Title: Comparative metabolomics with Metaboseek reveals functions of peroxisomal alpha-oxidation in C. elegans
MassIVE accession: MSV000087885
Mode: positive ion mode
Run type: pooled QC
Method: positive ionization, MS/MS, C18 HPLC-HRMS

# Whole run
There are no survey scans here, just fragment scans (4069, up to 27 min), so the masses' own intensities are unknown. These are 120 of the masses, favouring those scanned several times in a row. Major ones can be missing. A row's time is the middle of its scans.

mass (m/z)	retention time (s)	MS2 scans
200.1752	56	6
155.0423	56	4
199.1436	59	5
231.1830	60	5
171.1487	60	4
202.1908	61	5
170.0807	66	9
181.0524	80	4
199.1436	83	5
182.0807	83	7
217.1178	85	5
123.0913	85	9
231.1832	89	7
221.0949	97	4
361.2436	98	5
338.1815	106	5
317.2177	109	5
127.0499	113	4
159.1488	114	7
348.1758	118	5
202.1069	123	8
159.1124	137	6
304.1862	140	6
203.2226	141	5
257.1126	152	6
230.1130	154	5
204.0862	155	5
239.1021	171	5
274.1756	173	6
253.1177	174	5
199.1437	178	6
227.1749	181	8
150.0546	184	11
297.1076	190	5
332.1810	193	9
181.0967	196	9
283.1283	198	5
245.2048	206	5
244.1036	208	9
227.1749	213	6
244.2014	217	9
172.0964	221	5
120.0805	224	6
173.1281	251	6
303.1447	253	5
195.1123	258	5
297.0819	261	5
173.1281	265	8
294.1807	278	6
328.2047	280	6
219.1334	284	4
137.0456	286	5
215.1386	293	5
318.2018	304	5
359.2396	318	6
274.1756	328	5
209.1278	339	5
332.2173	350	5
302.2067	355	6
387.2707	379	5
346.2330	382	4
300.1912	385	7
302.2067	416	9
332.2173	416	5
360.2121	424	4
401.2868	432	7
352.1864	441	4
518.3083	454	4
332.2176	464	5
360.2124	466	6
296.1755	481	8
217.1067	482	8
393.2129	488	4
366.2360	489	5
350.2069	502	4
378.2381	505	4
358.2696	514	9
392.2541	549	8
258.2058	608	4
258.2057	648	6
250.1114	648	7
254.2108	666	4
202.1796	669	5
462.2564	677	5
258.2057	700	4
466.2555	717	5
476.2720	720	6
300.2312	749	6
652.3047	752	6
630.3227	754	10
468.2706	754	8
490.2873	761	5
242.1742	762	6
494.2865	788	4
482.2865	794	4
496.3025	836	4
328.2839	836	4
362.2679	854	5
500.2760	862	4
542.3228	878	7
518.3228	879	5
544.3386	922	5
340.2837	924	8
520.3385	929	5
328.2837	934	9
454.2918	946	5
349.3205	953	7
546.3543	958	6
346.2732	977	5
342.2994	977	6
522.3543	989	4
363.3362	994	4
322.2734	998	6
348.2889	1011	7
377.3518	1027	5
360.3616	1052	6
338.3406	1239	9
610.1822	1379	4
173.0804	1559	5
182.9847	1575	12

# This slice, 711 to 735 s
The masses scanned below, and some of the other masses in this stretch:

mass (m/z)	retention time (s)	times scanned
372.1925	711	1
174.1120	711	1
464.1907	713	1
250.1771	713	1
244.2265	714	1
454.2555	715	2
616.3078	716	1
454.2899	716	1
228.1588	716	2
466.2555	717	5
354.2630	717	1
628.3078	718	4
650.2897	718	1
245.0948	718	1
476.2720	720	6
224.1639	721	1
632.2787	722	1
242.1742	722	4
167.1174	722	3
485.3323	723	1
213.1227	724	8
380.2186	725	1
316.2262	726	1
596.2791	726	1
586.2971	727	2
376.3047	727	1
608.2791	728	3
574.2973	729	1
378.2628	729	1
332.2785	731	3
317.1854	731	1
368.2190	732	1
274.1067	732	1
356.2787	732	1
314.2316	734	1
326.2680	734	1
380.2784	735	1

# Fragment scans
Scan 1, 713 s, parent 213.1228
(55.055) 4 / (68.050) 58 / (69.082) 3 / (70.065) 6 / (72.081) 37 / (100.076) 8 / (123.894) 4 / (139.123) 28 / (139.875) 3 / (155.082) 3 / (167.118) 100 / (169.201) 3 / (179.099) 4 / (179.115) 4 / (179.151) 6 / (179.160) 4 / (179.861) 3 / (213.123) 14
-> Ion C10H17N2O3+, likely [M+H]+ of C10H16N2O3; structure open. Class: Carboxylic acids and derivatives.
Chance of each structure for C10H16N2O3 [M+H]+: CC(C)C(NC(=O)C1CCC=N1)C(=O)O (in silico), p=0.14; other, p=0.86
Assigned peaks: 55.055: C4H7+ (C6H10N2O3 lost); 68.050: C4H6N+ (C6H11NO3 lost); 70.065: C4H8N+ (C6H9NO3 lost); 72.081: C4H10N+ (C6H7NO3 lost); 100.076: C5H10NO+ (C5H7NO2 lost); 139.123: C8H15N2+ (C2H2O3 lost); 167.118: C9H15N2O+ (CH2O2 lost); 213.123: C10H17N2O3+ (precursor)

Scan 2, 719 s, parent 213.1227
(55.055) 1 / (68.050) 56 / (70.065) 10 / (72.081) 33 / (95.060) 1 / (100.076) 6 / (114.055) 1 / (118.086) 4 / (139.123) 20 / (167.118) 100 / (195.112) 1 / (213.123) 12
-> Ion C10H17N2O3+, likely [M+H]+ of C10H16N2O3; structure open. Class: Carboxylic acids and derivatives.
Chance of each structure for C10H16N2O3 [M+H]+: CC(C)C(NC(=O)C1CCC=N1)C(=O)O (in silico), p=0.14; other, p=0.86
Assigned peaks: 68.050: C4H6N+ (C6H11NO3 lost); 70.065: C4H8N+ (C6H9NO3 lost); 72.081: C4H10N+ (C6H7NO3 lost); 100.076: C5H10NO+ (C5H7NO2 lost); 139.123: C8H15N2+ (C2H2O3 lost); 167.118: C9H15N2O+ (CH2O2 lost); 213.123: C10H17N2O3+ (precursor)

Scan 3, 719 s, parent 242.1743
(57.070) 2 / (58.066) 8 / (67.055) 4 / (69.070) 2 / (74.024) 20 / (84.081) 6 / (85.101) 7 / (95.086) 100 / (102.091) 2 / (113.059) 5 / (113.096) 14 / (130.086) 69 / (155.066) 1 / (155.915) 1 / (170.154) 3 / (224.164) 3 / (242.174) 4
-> Ion C13H24NO3+, likely [M+H]+ of C13H23NO3; structure open. Class: Carboxylic acids and derivatives.
Assigned peaks: 58.066: C3H8N+ (C10H16O3 lost); 74.024: C2H4NO2+ (C11H20O lost); 84.081: C5H10N+ (C8H14O3 lost); 85.101: C6H13+ (C7H11NO3 lost); 95.086: C7H11+ (C6H13NO3 lost); 113.059: C6H9O2+ (C7H15NO lost); 113.096: C7H13O+ (C6H11NO2 lost); 130.086: C6H12NO2+ (C7H12O lost); 242.174: C13H24NO3+ (precursor)

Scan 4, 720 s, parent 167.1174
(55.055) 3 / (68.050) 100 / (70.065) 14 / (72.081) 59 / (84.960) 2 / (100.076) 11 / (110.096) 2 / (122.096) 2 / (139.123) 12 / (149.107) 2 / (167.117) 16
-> Ion formula C9H15N2O+; adduct and structure open.
Assigned peaks: 68.050: C4H6N+ (C5H9NO lost); 70.065: C4H8N+ (C5H7NO lost); 72.081: C4H10N+ (C5H5NO lost); 100.076: C5H10NO+ (C4H5N lost); 139.123: C8H15N2+ (CO lost); 167.117: C9H15N2O+ (precursor)

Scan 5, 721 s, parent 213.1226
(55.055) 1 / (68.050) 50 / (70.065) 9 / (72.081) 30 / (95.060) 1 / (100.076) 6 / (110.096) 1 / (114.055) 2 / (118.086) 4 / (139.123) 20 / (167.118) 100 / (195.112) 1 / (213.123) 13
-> Ion formula C10H17N2O3+; adduct and structure open. Class: Carboxylic acids and derivatives.
Assigned peaks: 68.050: C4H6N+ (C6H11NO3 lost); 70.065: C4H8N+ (C6H9NO3 lost); 72.081: C4H10N+ (C6H7NO3 lost); 100.076: C5H10NO+ (C5H7NO2 lost); 139.123: C8H15N2+ (C2H2O3 lost); 167.118: C9H15N2O+ (CH2O2 lost); 213.123: C10H17N2O3+ (precursor)

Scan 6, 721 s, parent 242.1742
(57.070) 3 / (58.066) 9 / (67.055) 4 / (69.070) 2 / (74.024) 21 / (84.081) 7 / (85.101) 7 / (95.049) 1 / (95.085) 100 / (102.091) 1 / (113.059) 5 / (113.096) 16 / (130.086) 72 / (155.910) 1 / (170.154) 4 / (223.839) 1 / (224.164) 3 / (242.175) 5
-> Ion formula C13H24NO3+; adduct and structure open. Class: Carboxylic acids and derivatives.
Assigned peaks: 58.066: C3H8N+ (C10H16O3 lost); 74.024: C2H4NO2+ (C11H20O lost); 84.081: C5H10N+ (C8H14O3 lost); 85.101: C6H13+ (C7H11NO3 lost); 95.085: C7H11+ (C6H13NO3 lost); 113.059: C6H9O2+ (C7H15NO lost); 113.096: C7H13O+ (C6H11NO2 lost); 130.086: C6H12NO2+ (C7H12O lost); 242.175: C13H24NO3+ (precursor)

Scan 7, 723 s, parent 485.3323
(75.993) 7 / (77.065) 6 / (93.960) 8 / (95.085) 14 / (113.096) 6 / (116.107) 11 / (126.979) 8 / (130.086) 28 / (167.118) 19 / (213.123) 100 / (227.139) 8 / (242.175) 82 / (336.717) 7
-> Formula candidates: C24H45N4O6+, score 0.70. The first would be C24H44N4O6 as [M+H]+. Under C24H45N4O6+: assigned product ions: 242.175 C13H24NO3+, 227.139 C11H19N2O3+, 213.123 C10H17N2O3+, 167.118 C9H15N2O+, 130.086 C6H12NO2+, 116.107 C6H14NO+, 113.096 C7H13O+, 95.085 C7H11+. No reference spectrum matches.

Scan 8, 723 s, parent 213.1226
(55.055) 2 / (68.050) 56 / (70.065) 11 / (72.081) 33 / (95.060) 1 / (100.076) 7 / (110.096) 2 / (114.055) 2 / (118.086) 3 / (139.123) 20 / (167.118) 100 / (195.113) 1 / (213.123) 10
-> Ion C10H17N2O3+, likely [M+H]+ of C10H16N2O3; structure open. Class: Carboxylic acids and derivatives.
Chance of each structure for C10H16N2O3 [M+H]+: CC(C)C(NC(=O)C1CCC=N1)C(=O)O (in silico), p=0.14; other, p=0.86
Assigned peaks: 68.050: C4H6N+ (C6H11NO3 lost); 70.065: C4H8N+ (C6H9NO3 lost); 72.081: C4H10N+ (C6H7NO3 lost); 100.076: C5H10NO+ (C5H7NO2 lost); 139.123: C8H15N2+ (C2H2O3 lost); 167.118: C9H15N2O+ (CH2O2 lost); 213.123: C10H17N2O3+ (precursor)

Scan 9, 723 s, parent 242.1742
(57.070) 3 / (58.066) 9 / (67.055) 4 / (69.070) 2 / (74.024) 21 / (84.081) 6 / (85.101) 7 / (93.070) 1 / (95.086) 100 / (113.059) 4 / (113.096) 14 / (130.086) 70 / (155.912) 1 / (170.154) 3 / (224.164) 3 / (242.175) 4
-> Ion formula C13H24NO3+; adduct and structure open. Class: Carboxylic acids and derivatives.
Assigned peaks: 58.066: C3H8N+ (C10H16O3 lost); 74.024: C2H4NO2+ (C11H20O lost); 84.081: C5H10N+ (C8H14O3 lost); 85.101: C6H13+ (C7H11NO3 lost); 95.086: C7H11+ (C6H13NO3 lost); 113.059: C6H9O2+ (C7H15NO lost); 113.096: C7H13O+ (C6H11NO2 lost); 130.086: C6H12NO2+ (C7H12O lost); 242.175: C13H24NO3+ (precursor)

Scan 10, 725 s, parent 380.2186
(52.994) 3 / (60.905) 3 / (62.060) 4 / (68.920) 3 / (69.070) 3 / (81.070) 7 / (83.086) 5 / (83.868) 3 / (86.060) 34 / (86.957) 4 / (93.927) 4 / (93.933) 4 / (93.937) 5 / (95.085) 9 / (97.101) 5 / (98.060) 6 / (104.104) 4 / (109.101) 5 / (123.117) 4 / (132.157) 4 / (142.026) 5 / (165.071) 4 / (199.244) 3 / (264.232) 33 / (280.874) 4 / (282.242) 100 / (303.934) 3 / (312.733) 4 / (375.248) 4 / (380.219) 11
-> Ion C17H35NO6P+, likely [M+H]+ of C17H34NO6P; structure open.
Chance of each structure for C17H34NO6P [M+H]+: CCCCC=CCCCCCCCC(=O)NCC(O)COP(=O)(O)O, p=0.33; CCCCCCCCCCCC(=O)N1CC(O)CC1COP(=O)(O)O, p=0.08; other, p=0.59
Assigned peaks: 81.070: C6H9+; 83.086: C6H11+; 86.060: C4H8NO+; 95.085: C7H11+; 97.101: C7H13+; 98.060: C5H8NO+; 109.101: C8H13+; 123.117: C9H15+; 142.026: C2H9NO4P+; 282.242: C17H32NO2+ (H3PO4 lost); 380.219: C17H35NO6P+ (precursor)

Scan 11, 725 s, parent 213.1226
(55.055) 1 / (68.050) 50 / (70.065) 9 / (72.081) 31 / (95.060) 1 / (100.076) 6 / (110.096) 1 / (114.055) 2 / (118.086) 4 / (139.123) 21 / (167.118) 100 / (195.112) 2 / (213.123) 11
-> Ion C10H17N2O3+, likely [M+H]+ of C10H16N2O3; structure open. Class: Carboxylic acids and derivatives.
Chance of each structure for C10H16N2O3 [M+H]+: CC(C)C(NC(=O)C1CCC=N1)C(=O)O (in silico), p=0.14; other, p=0.86
Assigned peaks: 68.050: C4H6N+ (C6H11NO3 lost); 70.065: C4H8N+ (C6H9NO3 lost); 72.081: C4H10N+ (C6H7NO3 lost); 100.076: C5H10NO+ (C5H7NO2 lost); 139.123: C8H15N2+ (C2H2O3 lost); 167.118: C9H15N2O+ (CH2O2 lost); 213.123: C10H17N2O3+ (precursor)

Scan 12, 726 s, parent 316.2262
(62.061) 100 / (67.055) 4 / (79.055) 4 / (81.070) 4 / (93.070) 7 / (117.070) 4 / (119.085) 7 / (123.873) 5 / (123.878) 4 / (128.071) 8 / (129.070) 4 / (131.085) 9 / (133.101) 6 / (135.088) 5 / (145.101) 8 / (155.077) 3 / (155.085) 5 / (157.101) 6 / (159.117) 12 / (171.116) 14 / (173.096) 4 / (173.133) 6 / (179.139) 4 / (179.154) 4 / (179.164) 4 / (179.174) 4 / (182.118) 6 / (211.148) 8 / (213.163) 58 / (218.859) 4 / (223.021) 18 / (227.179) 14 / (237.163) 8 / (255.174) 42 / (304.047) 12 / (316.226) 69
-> Ion formula C20H30NO2+; adduct and structure open.
Assigned peaks: 62.061: C2H8NO+; 79.055: C6H7+; 93.070: C7H9+; 117.070: C9H9+ (C11H21NO2 lost); 119.085: C9H11+ (C11H19NO2 lost); 128.071: C6H10NO2+ (C14H20 lost); 131.085: C10H11+ (C10H19NO2 lost); 133.101: C10H13+ (C10H17NO2 lost); 145.101: C11H13+ (C9H17NO2 lost); 155.085: C12H11+ (C8H19NO2 lost); 157.101: C12H13+ (C8H17NO2 lost); 159.117: C12H15+ (C8H15NO2 lost); 171.116: C13H15+ (C7H15NO2 lost); 173.096: C12H13O+ (C8H17NO lost); 173.133: C13H17+ (C7H13NO2 lost); 182.118: C10H16NO2+ (C10H14 lost); 211.148: C16H19+ (C4H11NO2 lost); 213.163: C16H21+ (C4H9NO2 lost); 227.179: C17H23+ (C3H7NO2 lost); 237.163: C18H21+; 255.174: C18H23O+ (C2H7NO lost); 316.226: C20H30NO2+ (precursor)

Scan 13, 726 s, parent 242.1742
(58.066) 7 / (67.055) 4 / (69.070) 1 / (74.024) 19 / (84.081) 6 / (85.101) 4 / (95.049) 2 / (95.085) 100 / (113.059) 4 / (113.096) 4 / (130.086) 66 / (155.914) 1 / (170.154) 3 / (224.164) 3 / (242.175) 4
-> Ion formula C13H24NO3+; adduct and structure open. Class: Carboxylic acids and derivatives.
Assigned peaks: 58.066: C3H8N+ (C10H16O3 lost); 67.055: C5H7+ (C8H17NO3 lost); 74.024: C2H4NO2+ (C11H20O lost); 84.081: C5H10N+ (C8H14O3 lost); 95.085: C7H11+ (C6H13NO3 lost); 130.086: C6H12NO2+ (C7H12O lost); 242.175: C13H24NO3+ (precursor)

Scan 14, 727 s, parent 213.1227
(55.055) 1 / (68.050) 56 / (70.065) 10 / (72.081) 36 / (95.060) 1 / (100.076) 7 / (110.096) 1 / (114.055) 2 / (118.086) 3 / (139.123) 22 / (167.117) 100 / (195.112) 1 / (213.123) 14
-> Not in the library, but it fragments like Pyroglutamylvaline (CC(C)C(NC(=O)C1CCC(=O)N1)C(=O)O) offset by -15.9949 = -O. So [M+H]+ of C10H16N2O3. Most simply one oxygen fewer (a deoxy form), position undetermined. The formula is firmer than the structure.
Assigned peaks: 55.055: C4H7+ (C6H10N2O3 lost); 68.050: C4H6N+ (C6H11NO3 lost); 70.065: C4H8N+ (C6H9NO3 lost); 72.081: C4H10N+ (C6H7NO3 lost); 100.076: C5H10NO+ (C5H7NO2 lost); 118.086: C5H12NO2+ (C5H5NO lost); 139.123: C8H15N2+ (C2H2O3 lost); 167.117: C9H15N2O+ (CH2O2 lost); 195.112: C10H15N2O2+ (H2O lost); 213.123: C10H17N2O3+ (precursor)

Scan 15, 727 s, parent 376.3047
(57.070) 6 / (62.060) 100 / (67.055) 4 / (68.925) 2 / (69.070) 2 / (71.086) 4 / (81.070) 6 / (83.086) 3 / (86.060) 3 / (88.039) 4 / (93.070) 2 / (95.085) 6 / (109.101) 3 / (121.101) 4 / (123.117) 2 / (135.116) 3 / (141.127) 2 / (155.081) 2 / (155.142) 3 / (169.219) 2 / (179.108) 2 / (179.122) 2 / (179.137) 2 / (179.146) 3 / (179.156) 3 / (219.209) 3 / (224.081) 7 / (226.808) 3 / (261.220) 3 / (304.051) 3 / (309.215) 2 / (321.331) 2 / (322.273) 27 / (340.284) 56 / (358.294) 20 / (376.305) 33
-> Ion C20H42NO5+, likely [M+H]+ of C20H41NO5; structure open.
Assigned peaks: 57.070: C4H9+; 62.060: C2H8NO+; 71.086: C5H11+; 81.070: C6H9+; 88.039: C3H6NO2+; 95.085: C7H11+; 322.273: C20H36NO2+ (3 H2O lost); 340.284: C20H38NO3+ (2 H2O lost); 358.294: C20H40NO4+ (H2O lost); 376.305: C20H42NO5+ (precursor)

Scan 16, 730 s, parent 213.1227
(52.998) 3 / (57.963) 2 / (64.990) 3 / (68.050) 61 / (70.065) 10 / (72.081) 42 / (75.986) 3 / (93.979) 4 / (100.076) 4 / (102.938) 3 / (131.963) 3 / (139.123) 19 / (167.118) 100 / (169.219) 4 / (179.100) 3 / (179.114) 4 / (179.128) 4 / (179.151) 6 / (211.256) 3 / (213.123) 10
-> Ion C10H17N2O3+, likely [M+H]+ of C10H16N2O3; structure open. Class: Carboxylic acids and derivatives.
Chance of each structure for C10H16N2O3 [M+H]+: CC(C)C(NC(=O)C1CCC=N1)C(=O)O (in silico), p=0.14; other, p=0.86
Assigned peaks: 68.050: C4H6N+ (C6H11NO3 lost); 70.065: C4H8N+ (C6H9NO3 lost); 72.081: C4H10N+ (C6H7NO3 lost); 100.076: C5H10NO+ (C5H7NO2 lost); 139.123: C8H15N2+ (C2H2O3 lost); 167.118: C9H15N2O+ (CH2O2 lost); 213.123: C10H17N2O3+ (precursor)

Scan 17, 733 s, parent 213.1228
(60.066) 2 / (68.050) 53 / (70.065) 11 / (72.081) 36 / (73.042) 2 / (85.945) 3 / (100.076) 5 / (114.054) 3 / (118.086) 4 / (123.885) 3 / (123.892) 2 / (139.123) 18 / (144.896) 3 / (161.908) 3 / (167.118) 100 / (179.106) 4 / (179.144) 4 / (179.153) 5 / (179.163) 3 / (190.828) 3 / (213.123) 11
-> Ion C10H17N2O3+, likely [M+H]+ of C10H16N2O3; structure open. Class: Carboxylic acids and derivatives.
Chance of each structure for C10H16N2O3 [M+H]+: CC(C)C(NC(=O)C1CCC=N1)C(=O)O (in silico), p=0.14; other, p=0.86
Assigned peaks: 68.050: C4H6N+ (C6H11NO3 lost); 70.065: C4H8N+ (C6H9NO3 lost); 72.081: C4H10N+ (C6H7NO3 lost); 100.076: C5H10NO+ (C5H7NO2 lost); 118.086: C5H12NO2+ (C5H5NO lost); 139.123: C8H15N2+ (C2H2O3 lost); 167.118: C9H15N2O+ (CH2O2 lost); 213.123: C10H17N2O3+ (precursor)

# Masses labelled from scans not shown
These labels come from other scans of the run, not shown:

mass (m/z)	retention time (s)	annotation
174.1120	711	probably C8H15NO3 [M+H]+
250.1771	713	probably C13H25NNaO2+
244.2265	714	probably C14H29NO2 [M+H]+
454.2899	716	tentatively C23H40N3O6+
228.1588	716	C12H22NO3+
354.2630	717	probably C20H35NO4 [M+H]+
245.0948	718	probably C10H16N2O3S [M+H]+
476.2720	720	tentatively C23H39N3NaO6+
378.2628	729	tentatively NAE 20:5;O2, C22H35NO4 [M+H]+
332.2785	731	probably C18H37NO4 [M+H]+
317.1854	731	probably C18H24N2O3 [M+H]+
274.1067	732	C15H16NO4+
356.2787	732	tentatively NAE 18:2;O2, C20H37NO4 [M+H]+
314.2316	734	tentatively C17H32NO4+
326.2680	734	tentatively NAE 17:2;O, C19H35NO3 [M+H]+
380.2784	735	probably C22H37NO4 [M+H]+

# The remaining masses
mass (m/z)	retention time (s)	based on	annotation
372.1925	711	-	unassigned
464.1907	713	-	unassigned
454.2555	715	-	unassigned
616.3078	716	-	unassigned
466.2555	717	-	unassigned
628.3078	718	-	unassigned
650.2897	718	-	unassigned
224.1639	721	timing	probably [M+H-H2O]+ of the molecule that gives 242.1742 (C13H23NO3)
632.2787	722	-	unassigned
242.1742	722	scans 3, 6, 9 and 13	probably C13H23NO3 [M+H]+
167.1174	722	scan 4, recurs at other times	C9H15N2O+ (perhaps background, or a peak's tail)
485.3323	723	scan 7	unassigned
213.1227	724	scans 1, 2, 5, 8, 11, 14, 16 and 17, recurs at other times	probably C10H16N2O3 [M+H]+ (perhaps background, or a peak's tail)
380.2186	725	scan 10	probably C17H34NO6P [M+H]+
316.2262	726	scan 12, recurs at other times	C20H30NO2+ (perhaps background, or a peak's tail)
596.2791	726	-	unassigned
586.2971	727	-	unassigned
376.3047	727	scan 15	probably C20H41NO5 [M+H]+
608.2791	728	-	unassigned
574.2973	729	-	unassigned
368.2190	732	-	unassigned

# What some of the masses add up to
- At 722 s, 2 masses probably come from one molecule, C13H23NO3: 242.1742 [M+H]+ and 224.1639 [M+H-H2O]+.